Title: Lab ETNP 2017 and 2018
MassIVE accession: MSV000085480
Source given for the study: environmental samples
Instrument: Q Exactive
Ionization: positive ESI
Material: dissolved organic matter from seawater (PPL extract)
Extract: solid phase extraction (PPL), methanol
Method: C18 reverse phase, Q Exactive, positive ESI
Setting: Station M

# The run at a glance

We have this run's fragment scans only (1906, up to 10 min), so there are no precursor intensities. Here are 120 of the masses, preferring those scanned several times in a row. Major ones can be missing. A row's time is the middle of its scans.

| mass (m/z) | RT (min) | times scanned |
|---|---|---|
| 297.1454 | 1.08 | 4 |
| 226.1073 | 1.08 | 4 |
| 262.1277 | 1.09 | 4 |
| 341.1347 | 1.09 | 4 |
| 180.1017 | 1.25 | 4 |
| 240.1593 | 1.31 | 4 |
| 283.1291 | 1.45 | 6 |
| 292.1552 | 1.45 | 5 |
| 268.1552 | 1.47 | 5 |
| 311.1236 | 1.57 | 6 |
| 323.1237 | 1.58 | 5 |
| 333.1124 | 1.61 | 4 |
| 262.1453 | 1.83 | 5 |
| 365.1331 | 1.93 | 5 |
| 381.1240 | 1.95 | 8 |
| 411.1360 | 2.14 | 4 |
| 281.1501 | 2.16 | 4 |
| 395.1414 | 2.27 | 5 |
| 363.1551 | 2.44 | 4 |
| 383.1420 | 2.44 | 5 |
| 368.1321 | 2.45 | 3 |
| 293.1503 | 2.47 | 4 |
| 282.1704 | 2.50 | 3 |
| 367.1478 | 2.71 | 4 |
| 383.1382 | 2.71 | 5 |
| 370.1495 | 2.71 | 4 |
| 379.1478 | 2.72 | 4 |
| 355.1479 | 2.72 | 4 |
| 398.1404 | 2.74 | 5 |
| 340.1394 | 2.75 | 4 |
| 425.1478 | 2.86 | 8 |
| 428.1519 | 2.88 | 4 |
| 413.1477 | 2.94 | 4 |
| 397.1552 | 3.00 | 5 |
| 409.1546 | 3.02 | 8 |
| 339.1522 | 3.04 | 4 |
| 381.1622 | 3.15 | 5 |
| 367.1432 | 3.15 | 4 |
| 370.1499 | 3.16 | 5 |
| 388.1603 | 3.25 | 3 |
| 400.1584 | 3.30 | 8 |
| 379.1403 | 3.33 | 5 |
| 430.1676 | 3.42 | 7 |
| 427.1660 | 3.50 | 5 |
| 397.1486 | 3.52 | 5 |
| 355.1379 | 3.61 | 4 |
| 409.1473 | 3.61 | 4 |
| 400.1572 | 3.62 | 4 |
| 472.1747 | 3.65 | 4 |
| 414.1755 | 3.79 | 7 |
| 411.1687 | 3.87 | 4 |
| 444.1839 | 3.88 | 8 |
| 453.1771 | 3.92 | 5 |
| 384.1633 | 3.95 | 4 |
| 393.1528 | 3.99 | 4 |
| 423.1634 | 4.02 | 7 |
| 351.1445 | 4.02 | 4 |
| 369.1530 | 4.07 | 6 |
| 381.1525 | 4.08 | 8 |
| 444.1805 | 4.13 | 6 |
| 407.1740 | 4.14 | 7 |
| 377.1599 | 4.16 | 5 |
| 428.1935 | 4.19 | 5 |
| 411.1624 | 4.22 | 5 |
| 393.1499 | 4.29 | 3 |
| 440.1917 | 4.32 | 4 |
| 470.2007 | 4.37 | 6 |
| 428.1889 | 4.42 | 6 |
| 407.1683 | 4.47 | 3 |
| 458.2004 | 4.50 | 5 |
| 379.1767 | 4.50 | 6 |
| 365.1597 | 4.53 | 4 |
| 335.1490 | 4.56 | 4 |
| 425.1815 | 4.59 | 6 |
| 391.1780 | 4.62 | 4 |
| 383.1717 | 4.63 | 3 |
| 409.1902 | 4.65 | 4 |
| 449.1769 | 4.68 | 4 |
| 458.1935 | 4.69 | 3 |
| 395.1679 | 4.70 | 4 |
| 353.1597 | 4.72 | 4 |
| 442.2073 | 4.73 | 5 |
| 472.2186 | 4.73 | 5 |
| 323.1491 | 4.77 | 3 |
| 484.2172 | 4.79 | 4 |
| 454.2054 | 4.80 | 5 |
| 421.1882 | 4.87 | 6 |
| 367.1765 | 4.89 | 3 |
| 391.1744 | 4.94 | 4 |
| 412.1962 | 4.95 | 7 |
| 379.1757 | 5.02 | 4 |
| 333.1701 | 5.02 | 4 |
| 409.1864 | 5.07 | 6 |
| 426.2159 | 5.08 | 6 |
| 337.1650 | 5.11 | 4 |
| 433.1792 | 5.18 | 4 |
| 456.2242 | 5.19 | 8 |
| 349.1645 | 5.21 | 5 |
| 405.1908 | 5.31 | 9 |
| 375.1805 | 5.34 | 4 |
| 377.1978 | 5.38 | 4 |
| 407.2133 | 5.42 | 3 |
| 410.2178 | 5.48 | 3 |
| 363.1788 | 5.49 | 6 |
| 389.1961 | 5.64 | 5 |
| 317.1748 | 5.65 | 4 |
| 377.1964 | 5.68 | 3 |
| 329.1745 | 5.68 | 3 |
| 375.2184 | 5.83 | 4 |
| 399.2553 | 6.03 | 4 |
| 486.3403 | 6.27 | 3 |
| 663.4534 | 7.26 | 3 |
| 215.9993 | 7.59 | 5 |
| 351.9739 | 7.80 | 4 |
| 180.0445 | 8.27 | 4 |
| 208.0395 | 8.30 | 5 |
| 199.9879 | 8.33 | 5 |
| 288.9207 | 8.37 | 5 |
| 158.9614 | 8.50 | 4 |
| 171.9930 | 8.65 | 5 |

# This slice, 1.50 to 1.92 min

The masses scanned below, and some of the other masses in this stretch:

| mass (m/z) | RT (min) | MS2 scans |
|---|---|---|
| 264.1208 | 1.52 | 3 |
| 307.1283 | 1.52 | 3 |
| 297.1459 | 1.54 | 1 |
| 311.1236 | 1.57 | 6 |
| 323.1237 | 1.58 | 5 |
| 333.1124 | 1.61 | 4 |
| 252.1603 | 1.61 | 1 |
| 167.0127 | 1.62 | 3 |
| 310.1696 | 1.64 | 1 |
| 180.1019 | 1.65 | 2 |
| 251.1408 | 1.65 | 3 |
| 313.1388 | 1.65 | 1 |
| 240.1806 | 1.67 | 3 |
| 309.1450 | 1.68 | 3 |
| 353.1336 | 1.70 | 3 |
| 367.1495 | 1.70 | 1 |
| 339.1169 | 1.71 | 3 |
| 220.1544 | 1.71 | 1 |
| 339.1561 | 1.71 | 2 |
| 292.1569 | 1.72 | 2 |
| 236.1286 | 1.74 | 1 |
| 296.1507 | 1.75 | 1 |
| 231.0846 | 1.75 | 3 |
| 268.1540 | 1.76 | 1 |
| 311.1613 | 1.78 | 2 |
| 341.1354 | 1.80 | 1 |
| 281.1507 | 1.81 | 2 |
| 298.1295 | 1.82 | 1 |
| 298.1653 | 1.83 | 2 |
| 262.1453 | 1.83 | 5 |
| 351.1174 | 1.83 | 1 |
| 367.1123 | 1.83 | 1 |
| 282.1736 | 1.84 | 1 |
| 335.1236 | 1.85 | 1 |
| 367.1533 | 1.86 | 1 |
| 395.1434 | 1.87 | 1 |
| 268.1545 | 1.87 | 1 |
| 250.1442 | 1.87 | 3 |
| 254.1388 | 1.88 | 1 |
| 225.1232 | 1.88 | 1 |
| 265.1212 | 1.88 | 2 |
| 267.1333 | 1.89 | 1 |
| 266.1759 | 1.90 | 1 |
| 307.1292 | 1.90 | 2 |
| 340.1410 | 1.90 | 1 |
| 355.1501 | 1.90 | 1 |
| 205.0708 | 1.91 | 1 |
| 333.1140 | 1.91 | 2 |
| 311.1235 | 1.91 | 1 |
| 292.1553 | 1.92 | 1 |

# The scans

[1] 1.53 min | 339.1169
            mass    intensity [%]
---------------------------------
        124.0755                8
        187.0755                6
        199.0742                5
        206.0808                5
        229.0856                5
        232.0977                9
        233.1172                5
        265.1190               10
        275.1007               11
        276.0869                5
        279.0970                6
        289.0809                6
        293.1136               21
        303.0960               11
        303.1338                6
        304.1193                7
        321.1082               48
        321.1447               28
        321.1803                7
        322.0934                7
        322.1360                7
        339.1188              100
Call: Likely formula C15H18N2O7 ([M+H]+, ion C15H19N2O7+).
Peak assignments:
- 124.0755 C7H10NO+
- 187.0755 C12H11O2+
- 206.0808 C11H12NO3+
- 229.0856 C14H13O3+
- 232.0977 C13H14NO3+
- 233.1172 C14H17O3+
- 265.1190 C13H17N2O4+ loss of C2H2O3
- 275.1007 C11H17NO7+•
- 276.0869 C14H14NO5+ loss of CH5NO2
- 279.0970 C13H15N2O5+ loss of C2H4O2
- 289.0809 C14H13N2O5+
- 293.1136 C14H17N2O5+ loss of CH2O2
- 321.1082 C15H17N2O6+ loss of H2O
- 322.0934 C15H16NO7+ loss of NH3
- 339.1188 C15H19N2O7+ (precursor)

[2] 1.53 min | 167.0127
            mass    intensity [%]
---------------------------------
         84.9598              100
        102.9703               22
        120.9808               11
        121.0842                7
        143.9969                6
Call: Likely inorganic or metal-containing ion.

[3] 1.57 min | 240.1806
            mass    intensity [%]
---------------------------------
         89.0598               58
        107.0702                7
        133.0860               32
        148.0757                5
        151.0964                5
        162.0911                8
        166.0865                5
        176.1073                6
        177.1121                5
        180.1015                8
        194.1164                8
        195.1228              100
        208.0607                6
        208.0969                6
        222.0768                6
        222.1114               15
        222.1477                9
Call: Tentative composition C10H26NO5+.
Peak assignments:
- 89.0598 C4H9O2+
- 107.0702 C4H11O3+
- 151.0964 C6H15O4+ loss of C4H11NO
- 177.1121 C8H17O4+
- 195.1228 C8H19O5+ loss of C2H7N

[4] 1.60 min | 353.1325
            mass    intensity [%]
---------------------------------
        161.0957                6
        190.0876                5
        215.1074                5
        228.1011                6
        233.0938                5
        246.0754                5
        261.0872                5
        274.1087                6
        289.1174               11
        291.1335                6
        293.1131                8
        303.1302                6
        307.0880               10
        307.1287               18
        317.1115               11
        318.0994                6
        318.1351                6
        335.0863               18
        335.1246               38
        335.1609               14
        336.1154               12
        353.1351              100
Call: Tentative composition C16H21N2O7+. This scan alone may not settle the call.
Peak assignments:
- 161.0957 C11H13O+
- 215.1074 C14H15O2+
- 228.1011 C14H14NO2+
- 246.0754 C13H12NO4+
- 261.0872 C13H13N2O4+ loss of C3H8O3
- 274.1087 C15H16NO4+ loss of CH5NO3
- 289.1174 C15H17N2O4+ loss of CH2O2 + H2O
- 291.1335 C15H19N2O4+ loss of CH2O3
- 293.1131 C14H17N2O5+ loss of C2H4O2
- 307.1287 C15H19N2O5+ loss of CH2O2
- 335.1246 C16H19N2O6+ loss of H2O
- 353.1351 C16H21N2O7+ (precursor)

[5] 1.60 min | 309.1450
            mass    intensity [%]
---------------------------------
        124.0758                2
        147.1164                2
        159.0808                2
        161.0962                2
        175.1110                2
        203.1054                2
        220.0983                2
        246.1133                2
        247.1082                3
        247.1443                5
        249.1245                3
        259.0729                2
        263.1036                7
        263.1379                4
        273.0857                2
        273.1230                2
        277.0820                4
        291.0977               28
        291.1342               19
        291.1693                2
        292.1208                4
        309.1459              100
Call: Tentative composition C15H21N2O5+.
Peak assignments:
- 124.0758 C7H10NO+
- 147.1164 C11H15+
- 159.0808 C11H11O+
- 161.0962 C11H13O+
- 175.1110 C12H15O+
- 246.1133 C14H16NO3+ loss of CH5NO2
- 247.1082 C13H15N2O3+ loss of C2H6O2
- 247.1443 C14H19N2O2+ loss of CH2O3
- 249.1245 C13H17N2O3+ loss of C2H4O2
- 263.1036 C13H15N2O4+ loss of C2H6O
- 263.1379 C14H19N2O3+ loss of CH2O2
- 273.1230 C15H17N2O3+ loss of 2 H2O
- 291.1342 C15H19N2O4+ loss of H2O
- 309.1459 C15H21N2O5+ (precursor)

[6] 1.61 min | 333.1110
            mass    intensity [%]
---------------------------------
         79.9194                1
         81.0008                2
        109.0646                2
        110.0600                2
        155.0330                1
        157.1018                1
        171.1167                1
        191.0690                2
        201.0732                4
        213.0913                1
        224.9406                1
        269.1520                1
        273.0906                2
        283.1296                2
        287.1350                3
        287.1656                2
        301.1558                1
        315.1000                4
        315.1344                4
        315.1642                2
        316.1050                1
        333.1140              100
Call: Losses from the precursor: H2O to 315.1000, C2H4O2 to 273.0906. Fragments with one fitting formula: 171.1167 C13H15+, 157.1018 C12H13+, 110.0600 C6H8NO+. No confident formula. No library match.

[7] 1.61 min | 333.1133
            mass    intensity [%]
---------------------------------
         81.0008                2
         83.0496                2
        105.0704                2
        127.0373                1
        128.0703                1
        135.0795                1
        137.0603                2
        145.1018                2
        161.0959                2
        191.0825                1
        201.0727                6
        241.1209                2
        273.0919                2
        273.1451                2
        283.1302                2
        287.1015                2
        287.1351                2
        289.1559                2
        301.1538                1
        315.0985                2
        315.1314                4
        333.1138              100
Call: Losses from the precursor: C2H4O2 to 273.0919. Fragments with one fitting formula: 145.1018 C11H13+, 137.0603 C8H9O2+, 105.0704 C8H9+, 83.0496 C5H7O+. No confident formula. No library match.

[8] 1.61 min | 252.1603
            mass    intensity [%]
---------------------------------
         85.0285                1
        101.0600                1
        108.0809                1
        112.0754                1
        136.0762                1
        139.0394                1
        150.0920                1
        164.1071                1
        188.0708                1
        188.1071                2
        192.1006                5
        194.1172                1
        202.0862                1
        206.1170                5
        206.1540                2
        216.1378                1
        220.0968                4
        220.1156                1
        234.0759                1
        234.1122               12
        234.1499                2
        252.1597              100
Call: Tentative composition C14H22NO3+. This scan alone may not settle the call.

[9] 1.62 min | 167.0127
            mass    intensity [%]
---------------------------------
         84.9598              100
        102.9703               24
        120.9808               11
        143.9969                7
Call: Likely inorganic or metal-containing ion.

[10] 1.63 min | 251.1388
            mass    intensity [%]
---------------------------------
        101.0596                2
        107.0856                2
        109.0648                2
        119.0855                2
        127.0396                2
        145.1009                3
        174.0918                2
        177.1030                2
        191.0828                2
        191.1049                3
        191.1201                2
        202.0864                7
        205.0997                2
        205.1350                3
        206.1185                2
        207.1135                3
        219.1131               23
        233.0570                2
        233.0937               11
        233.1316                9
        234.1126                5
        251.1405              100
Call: Tentative composition C13H19N2O3+. This spectrum alone may not be enough to confirm it.
Peak assignments:
- 101.0596 C5H9O2+
- 107.0856 C8H11+
- 109.0648 C7H9O+
- 119.0855 C9H11+
- 127.0396 C6H7O3+
- 145.1009 C11H13+
- 174.0918 C11H12NO+ loss of C2H7NO2
- 177.1030 C10H13N2O+ loss of C3H6O2
- 202.0864 C12H12NO2+
- 206.1185 C12H16NO2+ loss of CH3NO
- 207.1135 C11H15N2O2+ loss of C2H4O
- 219.1131 C12H15N2O2+ loss of CH4O
- 234.1126 C13H16NO3+ loss of NH3
- 251.1405 C13H19N2O3+ (precursor)

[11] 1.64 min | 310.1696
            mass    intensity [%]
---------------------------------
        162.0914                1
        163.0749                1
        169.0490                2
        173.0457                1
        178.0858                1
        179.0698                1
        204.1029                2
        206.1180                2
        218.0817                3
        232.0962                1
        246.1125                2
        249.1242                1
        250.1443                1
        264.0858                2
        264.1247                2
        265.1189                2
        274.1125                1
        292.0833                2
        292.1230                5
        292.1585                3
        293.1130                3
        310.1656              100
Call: Losses from the precursor: H2O to 292.1585. No confident formula. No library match.

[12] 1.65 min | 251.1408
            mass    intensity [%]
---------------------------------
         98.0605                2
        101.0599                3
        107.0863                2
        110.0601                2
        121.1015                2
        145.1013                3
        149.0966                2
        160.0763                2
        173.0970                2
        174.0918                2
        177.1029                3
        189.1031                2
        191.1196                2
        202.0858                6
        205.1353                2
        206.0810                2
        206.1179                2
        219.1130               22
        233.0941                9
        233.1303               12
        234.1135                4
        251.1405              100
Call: Losses from the precursor: NH3 to 234.1135, H2O to 233.1303, CH2O2 to 205.1353. Fragments with one fitting formula: 149.0966 C10H13O+, 145.1013 C11H13+, 121.1015 C9H13+, 110.0601 C6H8NO+, 107.0863 C8H11+, 101.0599 C5H9O2+, 98.0605 C5H8NO+. No confident formula. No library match.

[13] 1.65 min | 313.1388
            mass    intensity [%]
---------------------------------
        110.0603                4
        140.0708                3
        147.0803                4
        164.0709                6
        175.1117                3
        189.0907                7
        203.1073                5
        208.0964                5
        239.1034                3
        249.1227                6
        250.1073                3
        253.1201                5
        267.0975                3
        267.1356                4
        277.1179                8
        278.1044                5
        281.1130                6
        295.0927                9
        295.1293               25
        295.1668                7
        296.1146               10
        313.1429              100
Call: Losses from the precursor: H2O to 295.1293, CH4O to 281.1130, 2 H2O to 277.1179, CH2O2 + H2O to 249.1227. Fragments with one fitting formula: 140.0708 C7H10NO2+, 110.0603 C6H8NO+. No confident formula. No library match.

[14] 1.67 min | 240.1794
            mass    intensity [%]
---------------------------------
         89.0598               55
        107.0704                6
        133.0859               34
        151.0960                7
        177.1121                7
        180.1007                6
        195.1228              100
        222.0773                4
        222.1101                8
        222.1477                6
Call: Tentatively 3,6,9,12-Tetraoxatetradecan-1-ol, CCOCCOCCOCCOCCO (C10H22O5, [M+NH4]+). This scan alone may not settle the call.
Candidates for C10H22O5 [M+NH4]+, with the chance of each:
- 3,6,9,12-Tetraoxatetradecan-1-ol, CCOCCOCCOCCOCCO 0.56
- none of these 0.44
Peak assignments:
- 89.0598 C4H9O2+
- 107.0704 C4H11O3+
- 151.0960 C6H15O4+ loss of C4H11NO
- 177.1121 C8H17O4+
- 195.1228 C8H19O5+ loss of C2H7N

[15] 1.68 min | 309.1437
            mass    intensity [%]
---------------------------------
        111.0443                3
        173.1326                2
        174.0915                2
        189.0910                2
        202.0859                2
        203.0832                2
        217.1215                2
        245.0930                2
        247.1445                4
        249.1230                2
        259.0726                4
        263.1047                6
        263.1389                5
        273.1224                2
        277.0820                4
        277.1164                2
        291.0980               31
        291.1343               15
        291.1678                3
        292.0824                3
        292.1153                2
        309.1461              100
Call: Tentative composition C15H21N2O5+. This scan alone may not settle the call.

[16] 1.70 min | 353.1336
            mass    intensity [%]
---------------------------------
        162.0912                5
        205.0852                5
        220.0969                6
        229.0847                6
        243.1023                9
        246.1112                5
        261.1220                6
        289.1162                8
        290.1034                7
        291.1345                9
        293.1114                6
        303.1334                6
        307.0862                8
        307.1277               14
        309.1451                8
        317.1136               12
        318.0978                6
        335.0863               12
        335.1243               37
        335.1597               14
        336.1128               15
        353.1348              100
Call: Tentative composition C16H21N2O7+.
Peak assignments:
- 162.0912 C10H12NO+
- 205.0852 C12H13O3+
- 220.0969 C12H14NO3+
- 243.1023 C15H15O3+
- 289.1162 C12H19NO7+•
- 290.1034 C15H16NO5+ loss of CH5NO2
- 291.1345 C15H19N2O4+ loss of CH2O3
- 307.1277 C15H19N2O5+ loss of CH2O2
- 309.1451 C15H21N2O5+ loss of CO2
- 317.1136 C16H17N2O5+ loss of 2 H2O
- 318.0978 C16H16NO6+ loss of H2O + NH3
- 335.1243 C16H19N2O6+ loss of H2O
- 353.1348 C16H21N2O7+ (precursor)

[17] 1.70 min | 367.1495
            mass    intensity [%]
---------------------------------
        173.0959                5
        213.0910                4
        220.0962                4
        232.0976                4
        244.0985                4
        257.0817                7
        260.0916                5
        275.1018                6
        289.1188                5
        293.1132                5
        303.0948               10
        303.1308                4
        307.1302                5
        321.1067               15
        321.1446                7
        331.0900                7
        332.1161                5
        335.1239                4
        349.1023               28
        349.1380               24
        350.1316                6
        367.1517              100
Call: Losses from the precursor: H2O to 349.1380, CH4O to 335.1239, CH2O2 to 321.1446, C2H6O to 321.1067. No confident formula. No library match.

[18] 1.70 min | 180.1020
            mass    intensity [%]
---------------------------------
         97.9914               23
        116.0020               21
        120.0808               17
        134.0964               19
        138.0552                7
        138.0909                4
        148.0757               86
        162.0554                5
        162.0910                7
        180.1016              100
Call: Likely formula C10H13NO2 ([M+H]+, ion C10H14NO2+).
Peak assignments:
- 120.0808 C8H10N+ loss of C2H4O2
- 134.0964 C9H12N+ loss of CH2O2
- 138.0552 C7H8NO2+ loss of C3H6
- 138.0909 C8H12NO+ loss of C2H2O
- 148.0757 C9H10NO+ loss of CH4O
- 162.0910 C10H12NO+ loss of H2O
- 180.1016 C10H14NO2+ (precursor)

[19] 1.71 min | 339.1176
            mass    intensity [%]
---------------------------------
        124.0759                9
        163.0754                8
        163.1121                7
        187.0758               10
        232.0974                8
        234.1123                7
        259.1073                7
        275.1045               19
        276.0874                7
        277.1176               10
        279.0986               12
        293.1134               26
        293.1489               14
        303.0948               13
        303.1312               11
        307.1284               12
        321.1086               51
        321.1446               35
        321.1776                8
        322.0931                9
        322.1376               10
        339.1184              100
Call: Tentative composition C15H19N2O7+.
Peak assignments:
- 124.0759 C7H10NO+
- 163.0754 C10H11O2+
- 163.1121 C11H15O+
- 187.0758 C12H11O2+
- 232.0974 C13H14NO3+
- 234.1123 C13H16NO3+
- 259.1073 C14H15N2O3+ loss of CH4O4
- 276.0874 C14H14NO5+ loss of CH5NO2
- 277.1176 C14H17N2O4+ loss of CH2O3
- 279.0986 C13H15N2O5+ loss of C2H4O2
- 293.1134 C14H17N2O5+ loss of CH2O2
- 321.1086 C15H17N2O6+ loss of H2O
- 322.0931 C15H16NO7+ loss of NH3
- 339.1184 C15H19N2O7+ (precursor)

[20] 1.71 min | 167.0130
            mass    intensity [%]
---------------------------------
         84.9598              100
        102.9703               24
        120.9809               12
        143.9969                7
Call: Likely inorganic or metal-containing ion.

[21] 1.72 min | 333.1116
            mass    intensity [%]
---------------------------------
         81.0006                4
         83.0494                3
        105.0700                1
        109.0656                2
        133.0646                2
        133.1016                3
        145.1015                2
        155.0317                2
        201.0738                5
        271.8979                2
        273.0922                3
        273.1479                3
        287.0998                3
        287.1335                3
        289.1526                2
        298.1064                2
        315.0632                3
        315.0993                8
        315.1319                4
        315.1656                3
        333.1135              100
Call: Fragments with one fitting formula: 145.1015 C11H13+, 133.1016 C10H13+, 109.0656 C7H9O+, 105.0700 C8H9+, 83.0494 C5H7O+. No confident formula. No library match.

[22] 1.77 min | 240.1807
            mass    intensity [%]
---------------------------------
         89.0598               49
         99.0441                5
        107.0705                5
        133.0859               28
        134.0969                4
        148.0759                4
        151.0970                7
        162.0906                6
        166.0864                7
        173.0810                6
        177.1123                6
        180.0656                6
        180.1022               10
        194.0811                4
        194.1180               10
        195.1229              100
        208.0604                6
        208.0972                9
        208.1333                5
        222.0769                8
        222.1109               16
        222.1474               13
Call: Tentatively 3,6,9,12-Tetraoxatetradecan-1-ol, CCOCCOCCOCCOCCO (C10H22O5, [M+NH4]+).
Candidates for C10H22O5 [M+NH4]+, with the chance of each:
- 3,6,9,12-Tetraoxatetradecan-1-ol, CCOCCOCCOCCOCCO 0.58
- none of these 0.42
Peak assignments:
- 89.0598 C4H9O2+
- 99.0441 C5H7O2+
- 107.0705 C4H11O3+
- 151.0970 C6H15O4+ loss of C4H11NO
- 177.1123 C8H17O4+
- 195.1229 C8H19O5+ loss of C2H7N

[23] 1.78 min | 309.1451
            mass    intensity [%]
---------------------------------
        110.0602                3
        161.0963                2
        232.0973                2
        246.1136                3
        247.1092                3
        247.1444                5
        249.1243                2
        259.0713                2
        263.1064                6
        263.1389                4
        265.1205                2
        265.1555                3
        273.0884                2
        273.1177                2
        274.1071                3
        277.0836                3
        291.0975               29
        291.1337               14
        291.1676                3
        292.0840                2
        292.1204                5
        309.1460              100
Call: Composition C15H21N2O5+; not identified further. This scan alone may not settle the call.

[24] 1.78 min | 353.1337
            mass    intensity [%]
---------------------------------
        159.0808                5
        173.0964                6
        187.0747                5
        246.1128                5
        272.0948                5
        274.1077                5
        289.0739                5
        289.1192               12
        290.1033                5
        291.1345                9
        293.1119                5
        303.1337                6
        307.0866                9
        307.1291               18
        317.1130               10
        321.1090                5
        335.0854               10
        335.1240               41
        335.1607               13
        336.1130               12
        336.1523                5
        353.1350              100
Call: Tentative composition C16H21N2O7+.
Peak assignments:
- 159.0808 C11H11O+
- 173.0964 C12H13O+
- 187.0747 C12H11O2+
- 246.1128 C14H16NO3+
- 274.1077 C15H16NO4+ loss of CH5NO3
- 289.1192 C15H17N2O4+ loss of CH2O2 + H2O
- 290.1033 C15H16NO5+ loss of CH5NO2
- 291.1345 C15H19N2O4+ loss of CH2O3
- 307.1291 C15H19N2O5+ loss of CH2O2
- 317.1130 C16H17N2O5+ loss of 2 H2O
- 321.1090 C15H17N2O6+ loss of CH4O
- 335.1240 C16H19N2O6+ loss of H2O
- 353.1350 C16H21N2O7+ (precursor)

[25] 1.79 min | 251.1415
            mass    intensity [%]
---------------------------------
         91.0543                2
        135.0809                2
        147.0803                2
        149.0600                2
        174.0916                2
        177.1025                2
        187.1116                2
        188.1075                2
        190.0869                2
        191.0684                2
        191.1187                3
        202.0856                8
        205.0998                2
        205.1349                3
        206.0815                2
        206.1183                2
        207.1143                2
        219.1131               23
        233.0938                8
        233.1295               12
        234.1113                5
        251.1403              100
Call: Losses from the precursor: CH2O2 to 205.1349. Fragments with one fitting formula: 135.0809 C9H11O+, 91.0543 C7H7+. No confident formula. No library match.

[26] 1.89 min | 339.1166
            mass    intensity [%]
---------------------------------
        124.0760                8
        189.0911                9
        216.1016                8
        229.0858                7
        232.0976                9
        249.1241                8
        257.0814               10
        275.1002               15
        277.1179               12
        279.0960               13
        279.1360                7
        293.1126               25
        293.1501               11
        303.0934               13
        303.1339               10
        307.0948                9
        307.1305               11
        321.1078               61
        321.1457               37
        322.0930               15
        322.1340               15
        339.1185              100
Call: Likely formula C15H18N2O7 ([M+H]+, ion C15H19N2O7+).
Peak assignments:
- 124.0760 C7H10NO+
- 189.0911 C12H13O2+
- 216.1016 C13H14NO2+
- 229.0858 C14H13O3+
- 232.0976 C13H14NO3+
- 249.1241 C13H17N2O3+ loss of C2H2O4
- 275.1002 C11H17NO7+•
- 277.1179 C14H17N2O4+ loss of CH2O3
- 293.1126 C14H17N2O5+ loss of CH2O2
- 321.1078 C15H17N2O6+ loss of H2O
- 322.0930 C15H16NO7+ loss of NH3
- 339.1185 C15H19N2O7+ (precursor)

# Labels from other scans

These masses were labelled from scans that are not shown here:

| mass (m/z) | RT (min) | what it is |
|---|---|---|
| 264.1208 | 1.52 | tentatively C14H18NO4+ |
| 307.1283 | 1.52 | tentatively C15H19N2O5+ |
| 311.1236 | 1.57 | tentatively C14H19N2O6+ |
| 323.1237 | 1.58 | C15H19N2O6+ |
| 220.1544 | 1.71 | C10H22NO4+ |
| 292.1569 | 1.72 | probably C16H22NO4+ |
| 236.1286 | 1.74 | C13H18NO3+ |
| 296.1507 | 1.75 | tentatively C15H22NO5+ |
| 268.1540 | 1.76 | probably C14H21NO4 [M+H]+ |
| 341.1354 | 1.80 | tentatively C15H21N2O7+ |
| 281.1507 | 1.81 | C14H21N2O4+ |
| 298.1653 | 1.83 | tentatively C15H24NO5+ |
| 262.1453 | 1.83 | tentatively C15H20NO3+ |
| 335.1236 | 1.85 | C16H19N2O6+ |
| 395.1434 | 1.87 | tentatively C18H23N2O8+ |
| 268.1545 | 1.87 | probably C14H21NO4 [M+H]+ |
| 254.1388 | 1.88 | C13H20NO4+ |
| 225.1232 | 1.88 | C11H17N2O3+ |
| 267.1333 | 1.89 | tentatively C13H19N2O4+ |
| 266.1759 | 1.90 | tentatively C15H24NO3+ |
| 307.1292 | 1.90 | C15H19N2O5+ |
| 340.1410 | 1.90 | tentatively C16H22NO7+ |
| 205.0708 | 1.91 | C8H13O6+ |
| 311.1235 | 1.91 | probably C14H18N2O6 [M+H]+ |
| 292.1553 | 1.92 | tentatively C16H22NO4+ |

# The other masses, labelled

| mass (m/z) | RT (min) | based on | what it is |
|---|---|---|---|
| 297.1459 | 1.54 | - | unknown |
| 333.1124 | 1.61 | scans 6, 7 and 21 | unknown |
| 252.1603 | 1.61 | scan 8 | tentatively C14H22NO3+ |
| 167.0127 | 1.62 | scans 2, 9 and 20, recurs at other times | probably an inorganic or metal-containing ion (perhaps background, or a peak's tail) |
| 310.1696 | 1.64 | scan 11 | unknown |
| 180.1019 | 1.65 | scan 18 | probably C10H13NO2 [M+H]+ |
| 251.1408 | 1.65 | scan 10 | tentatively C13H19N2O3+ |
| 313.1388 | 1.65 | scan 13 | unknown |
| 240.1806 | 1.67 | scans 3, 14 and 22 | tentatively 3,6,9,12-Tetraoxatetradecan-1-ol, C10H22O5 [M+NH4]+, usually a lab contaminant |
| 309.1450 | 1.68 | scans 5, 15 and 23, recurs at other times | tentatively C15H21N2O5+ (perhaps background, or a peak's tail) |
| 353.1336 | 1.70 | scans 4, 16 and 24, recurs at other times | tentatively C16H21N2O7+ (perhaps background, or a peak's tail) |
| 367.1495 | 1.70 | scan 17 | unknown |
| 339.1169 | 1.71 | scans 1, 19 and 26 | probably C15H18N2O7 [M+H]+ |
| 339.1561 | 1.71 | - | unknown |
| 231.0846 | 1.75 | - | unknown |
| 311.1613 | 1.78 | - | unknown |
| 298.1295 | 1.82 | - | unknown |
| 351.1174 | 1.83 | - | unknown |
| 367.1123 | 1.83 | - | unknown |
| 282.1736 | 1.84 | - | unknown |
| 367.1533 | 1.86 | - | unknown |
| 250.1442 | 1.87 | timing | probably [M+H-H2O]+ of the molecule that gives 268.1545 (C14H21NO4) |
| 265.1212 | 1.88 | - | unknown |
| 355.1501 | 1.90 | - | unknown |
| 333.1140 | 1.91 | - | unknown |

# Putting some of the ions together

- At 1.87 min, 2 masses probably come from one molecule, C14H21NO4: 268.1545 [M+H]+ and 250.1442 [M+H-H2O]+.